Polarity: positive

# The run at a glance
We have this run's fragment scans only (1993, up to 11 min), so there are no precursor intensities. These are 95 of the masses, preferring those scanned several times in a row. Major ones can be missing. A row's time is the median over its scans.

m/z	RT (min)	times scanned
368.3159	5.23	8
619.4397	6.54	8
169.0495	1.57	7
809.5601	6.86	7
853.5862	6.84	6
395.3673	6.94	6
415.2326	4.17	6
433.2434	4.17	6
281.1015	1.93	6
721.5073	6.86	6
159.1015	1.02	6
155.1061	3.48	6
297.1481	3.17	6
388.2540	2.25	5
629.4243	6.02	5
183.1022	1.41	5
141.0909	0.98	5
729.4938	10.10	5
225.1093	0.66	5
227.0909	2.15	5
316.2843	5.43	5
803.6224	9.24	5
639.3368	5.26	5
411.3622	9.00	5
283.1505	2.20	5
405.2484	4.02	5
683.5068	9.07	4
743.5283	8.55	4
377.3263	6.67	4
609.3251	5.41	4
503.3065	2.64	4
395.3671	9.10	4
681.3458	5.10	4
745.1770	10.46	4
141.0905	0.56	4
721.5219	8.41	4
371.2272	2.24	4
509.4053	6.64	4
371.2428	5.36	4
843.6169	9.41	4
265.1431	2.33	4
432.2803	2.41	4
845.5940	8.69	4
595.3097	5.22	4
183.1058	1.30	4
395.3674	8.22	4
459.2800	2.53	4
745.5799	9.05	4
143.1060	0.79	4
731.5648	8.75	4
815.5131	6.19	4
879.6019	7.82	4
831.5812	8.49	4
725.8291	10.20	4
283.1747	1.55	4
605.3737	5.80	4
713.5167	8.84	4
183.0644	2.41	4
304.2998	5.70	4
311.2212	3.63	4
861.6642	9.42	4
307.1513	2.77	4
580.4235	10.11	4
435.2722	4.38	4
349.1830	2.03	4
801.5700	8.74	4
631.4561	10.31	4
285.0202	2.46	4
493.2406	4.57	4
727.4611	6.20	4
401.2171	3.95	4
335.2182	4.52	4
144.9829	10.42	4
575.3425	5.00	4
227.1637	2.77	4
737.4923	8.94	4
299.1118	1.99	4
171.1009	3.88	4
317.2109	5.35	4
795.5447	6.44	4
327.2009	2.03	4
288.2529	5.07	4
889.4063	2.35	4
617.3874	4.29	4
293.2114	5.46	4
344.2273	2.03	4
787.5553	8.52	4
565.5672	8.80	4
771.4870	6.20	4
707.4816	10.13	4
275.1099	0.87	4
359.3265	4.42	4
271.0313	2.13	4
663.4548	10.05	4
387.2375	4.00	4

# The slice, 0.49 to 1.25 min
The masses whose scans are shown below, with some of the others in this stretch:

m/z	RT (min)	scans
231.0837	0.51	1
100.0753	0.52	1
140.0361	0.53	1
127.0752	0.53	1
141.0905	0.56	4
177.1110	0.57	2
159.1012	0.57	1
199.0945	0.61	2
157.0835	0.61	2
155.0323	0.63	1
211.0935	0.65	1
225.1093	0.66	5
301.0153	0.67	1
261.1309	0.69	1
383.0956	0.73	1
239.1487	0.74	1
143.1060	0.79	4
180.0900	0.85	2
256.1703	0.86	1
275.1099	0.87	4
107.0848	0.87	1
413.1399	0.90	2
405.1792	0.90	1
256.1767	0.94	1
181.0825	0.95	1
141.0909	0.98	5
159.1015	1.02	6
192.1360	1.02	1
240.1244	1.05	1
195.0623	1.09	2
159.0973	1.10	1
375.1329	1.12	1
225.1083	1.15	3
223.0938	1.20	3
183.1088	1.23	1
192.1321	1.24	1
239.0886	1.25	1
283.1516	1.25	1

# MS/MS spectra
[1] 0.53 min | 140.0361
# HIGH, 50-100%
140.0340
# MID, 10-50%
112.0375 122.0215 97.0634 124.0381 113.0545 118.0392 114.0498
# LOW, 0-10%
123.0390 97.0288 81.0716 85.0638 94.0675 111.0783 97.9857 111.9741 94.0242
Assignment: Precursor loses HNCO to 97.0288.

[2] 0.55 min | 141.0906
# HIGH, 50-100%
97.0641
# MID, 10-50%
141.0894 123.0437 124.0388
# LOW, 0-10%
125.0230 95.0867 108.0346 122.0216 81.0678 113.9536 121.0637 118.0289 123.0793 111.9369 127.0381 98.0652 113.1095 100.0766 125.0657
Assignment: The ion is C8H13O2+. A better scan would help confirm this.
Annotated peaks:
  97.0641 C6H9O+
  123.0793 C8H11O+
  141.0894 C8H13O2+ (precursor)

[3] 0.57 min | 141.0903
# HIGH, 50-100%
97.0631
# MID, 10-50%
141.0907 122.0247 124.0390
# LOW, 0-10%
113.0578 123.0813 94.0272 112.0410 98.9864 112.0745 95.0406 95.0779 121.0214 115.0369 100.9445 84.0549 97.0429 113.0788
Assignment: Ion formula probably C8H13O2+. A better scan would help confirm this. Some main peaks are unassigned, so the spectrum may be mixed.

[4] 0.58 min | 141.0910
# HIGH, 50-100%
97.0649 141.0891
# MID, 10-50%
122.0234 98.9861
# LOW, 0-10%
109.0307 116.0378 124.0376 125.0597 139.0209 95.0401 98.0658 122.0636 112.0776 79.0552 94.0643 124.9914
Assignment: The ion is C8H13O2+. A better scan would help confirm this.
Annotated peaks:
  97.0649 C6H9O+
  125.0597 C7H9O2+
  141.0891 C8H13O2+ (precursor)

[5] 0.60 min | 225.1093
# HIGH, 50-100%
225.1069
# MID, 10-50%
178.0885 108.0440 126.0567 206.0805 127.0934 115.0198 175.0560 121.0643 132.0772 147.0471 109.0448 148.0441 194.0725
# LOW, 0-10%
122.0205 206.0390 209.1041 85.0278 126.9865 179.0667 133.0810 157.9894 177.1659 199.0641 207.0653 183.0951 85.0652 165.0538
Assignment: Precursor loses C2H6O to 179.0667. Fragments with one fitting formula: 85.0652 C5H9O+, 85.0278 C4H5O2+.

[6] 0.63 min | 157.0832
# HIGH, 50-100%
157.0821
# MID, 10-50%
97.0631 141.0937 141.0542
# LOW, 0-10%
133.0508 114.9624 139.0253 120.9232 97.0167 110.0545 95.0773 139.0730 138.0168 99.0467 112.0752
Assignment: Ion formula probably C6H14NaO3+. Another ion of the same compound would help confirm this.

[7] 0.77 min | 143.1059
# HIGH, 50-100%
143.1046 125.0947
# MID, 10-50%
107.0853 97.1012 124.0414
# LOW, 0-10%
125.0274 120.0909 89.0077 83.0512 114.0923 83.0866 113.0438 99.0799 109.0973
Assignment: Precursor loses H2O to 125.0947, 2 H2O to 107.0853, CH2O2 to 97.1012. Fragments with one fitting formula: 97.1012 C7H13+.

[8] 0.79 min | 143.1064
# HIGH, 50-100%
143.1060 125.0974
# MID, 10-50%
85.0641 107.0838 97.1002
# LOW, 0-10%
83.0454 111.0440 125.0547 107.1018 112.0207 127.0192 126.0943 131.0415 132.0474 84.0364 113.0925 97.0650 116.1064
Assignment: The ion is C8H15O2+. A better scan would help confirm this.

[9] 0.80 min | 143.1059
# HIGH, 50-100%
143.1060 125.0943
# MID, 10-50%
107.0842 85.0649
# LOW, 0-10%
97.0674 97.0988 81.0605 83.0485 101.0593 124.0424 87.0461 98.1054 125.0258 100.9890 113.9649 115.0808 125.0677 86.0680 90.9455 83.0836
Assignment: The ion is C8H15O2+. A better scan would help confirm this.

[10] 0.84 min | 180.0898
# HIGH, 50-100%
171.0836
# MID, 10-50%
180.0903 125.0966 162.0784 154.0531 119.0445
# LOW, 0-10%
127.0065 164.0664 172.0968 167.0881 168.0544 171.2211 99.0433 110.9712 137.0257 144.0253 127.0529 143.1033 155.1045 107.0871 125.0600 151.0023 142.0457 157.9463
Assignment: Precursor loses H2O to 162.0784. Fragments with one fitting formula: 125.0600 C7H9O2+.

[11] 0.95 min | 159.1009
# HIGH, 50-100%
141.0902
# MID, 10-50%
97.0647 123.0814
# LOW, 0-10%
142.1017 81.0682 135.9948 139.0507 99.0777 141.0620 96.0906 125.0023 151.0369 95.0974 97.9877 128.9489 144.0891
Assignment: The ion is C8H15O3+. A better scan would help confirm this.
Annotated peaks:
  97.0647 C6H9O+
  141.0902 C8H13O2+

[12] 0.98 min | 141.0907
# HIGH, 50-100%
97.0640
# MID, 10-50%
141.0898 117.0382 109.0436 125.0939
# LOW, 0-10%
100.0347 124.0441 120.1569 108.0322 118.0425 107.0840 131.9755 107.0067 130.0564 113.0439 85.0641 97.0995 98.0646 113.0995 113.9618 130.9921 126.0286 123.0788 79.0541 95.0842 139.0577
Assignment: The ion is C8H13O2+. A better scan would help confirm this.
Annotated peaks:
  85.0641 C5H9O+
  97.0640 C6H9O+
  141.0898 C8H13O2+ (precursor)

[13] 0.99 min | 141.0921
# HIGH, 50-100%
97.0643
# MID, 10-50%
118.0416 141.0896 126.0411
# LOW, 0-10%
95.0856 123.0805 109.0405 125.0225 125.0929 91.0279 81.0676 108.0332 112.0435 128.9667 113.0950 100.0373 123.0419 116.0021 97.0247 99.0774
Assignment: Fragments with one fitting formula: 123.0805 C8H11O+, 97.0643 C6H9O+, 95.0856 C7H11+.

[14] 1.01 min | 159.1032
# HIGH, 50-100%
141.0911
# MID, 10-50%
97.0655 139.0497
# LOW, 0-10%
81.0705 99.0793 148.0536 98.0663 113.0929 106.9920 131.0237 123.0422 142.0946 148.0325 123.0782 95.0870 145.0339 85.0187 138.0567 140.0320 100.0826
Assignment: Precursor loses H2O to 141.0911. Fragments with one fitting formula: 141.0911 C8H13O2+.

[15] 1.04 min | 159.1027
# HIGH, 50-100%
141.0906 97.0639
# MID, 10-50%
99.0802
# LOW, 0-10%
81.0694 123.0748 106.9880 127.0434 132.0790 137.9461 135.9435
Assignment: Ion C8H15O3+, likely [M+H]+ of C8H14O3; structure open.
Annotated peaks:
  81.0694 C6H9+
  97.0639 C6H9O+
  99.0802 C6H11O+
  141.0906 C8H13O2+

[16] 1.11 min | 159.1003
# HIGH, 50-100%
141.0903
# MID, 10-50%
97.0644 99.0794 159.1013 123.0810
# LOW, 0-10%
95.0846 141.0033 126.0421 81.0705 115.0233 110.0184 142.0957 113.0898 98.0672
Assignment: Precursor loses H2O to 141.0903, C2H4O2 to 99.0794. Fragments with one fitting formula: 141.0903 C8H13O2+, 97.0644 C6H9O+, 95.0846 C7H11+.

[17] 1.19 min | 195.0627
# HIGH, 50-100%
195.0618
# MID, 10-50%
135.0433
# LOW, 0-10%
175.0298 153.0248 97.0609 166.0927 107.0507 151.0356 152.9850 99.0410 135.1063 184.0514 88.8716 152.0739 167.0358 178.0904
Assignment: Ion formula probably C8H12NaO4+.

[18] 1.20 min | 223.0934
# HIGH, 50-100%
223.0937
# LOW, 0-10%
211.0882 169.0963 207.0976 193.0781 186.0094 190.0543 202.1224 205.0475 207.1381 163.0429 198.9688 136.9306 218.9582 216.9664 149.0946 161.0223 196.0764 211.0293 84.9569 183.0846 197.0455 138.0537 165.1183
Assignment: Ion formula probably C10H16NaO4+. A better scan would help confirm this.

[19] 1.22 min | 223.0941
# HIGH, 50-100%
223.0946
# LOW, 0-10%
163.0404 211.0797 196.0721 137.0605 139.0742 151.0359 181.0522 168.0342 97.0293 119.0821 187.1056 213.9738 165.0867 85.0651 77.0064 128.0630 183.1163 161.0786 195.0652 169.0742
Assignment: Ion formula probably C10H16NaO4+.

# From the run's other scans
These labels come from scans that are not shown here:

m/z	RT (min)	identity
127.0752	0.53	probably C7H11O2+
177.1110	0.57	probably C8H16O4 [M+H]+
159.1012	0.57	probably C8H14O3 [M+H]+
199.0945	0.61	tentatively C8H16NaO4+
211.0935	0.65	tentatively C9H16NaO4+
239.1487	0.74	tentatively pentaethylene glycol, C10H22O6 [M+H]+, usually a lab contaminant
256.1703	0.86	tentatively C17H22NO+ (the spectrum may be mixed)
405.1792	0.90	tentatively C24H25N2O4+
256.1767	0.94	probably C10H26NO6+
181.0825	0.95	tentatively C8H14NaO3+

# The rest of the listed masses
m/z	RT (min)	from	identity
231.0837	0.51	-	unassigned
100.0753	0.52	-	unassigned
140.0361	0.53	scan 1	unassigned
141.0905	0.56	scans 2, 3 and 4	probably C8H13O2+
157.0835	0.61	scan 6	tentatively C6H14NaO3+
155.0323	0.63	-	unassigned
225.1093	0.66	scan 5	unassigned
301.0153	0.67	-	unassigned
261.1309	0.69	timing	probably [M+Na]+ of the molecule that gives 239.1487 (tentatively pentaethylene glycol), usually a lab contaminant
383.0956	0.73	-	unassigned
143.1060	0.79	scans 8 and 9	probably C8H15O2+
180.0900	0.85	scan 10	unassigned
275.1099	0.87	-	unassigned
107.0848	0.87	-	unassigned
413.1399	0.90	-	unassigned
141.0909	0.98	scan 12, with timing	probably [M+H-H2O]+ of the molecule that gives 159.1015 (C8H14O3)
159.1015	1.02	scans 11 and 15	probably C8H14O3 [M+H]+
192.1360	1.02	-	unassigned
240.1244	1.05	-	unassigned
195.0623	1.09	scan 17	tentatively C8H12NaO4+
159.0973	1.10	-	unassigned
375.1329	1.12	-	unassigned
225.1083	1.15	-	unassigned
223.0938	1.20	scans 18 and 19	tentatively C10H16NaO4+
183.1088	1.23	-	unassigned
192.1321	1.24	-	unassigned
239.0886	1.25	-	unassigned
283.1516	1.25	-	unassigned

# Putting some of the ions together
- At 0.74 min, 2 masses probably come from one molecule, tentatively pentaethylene glycol (C10H22O6), usually a lab contaminant: 239.1487 [M+H]+ and 261.1309 [M+Na]+.
- At 1.02 min, 2 masses probably come from one molecule, C8H14O3: 159.1015 [M+H]+ and 141.0909 [M+H-H2O]+.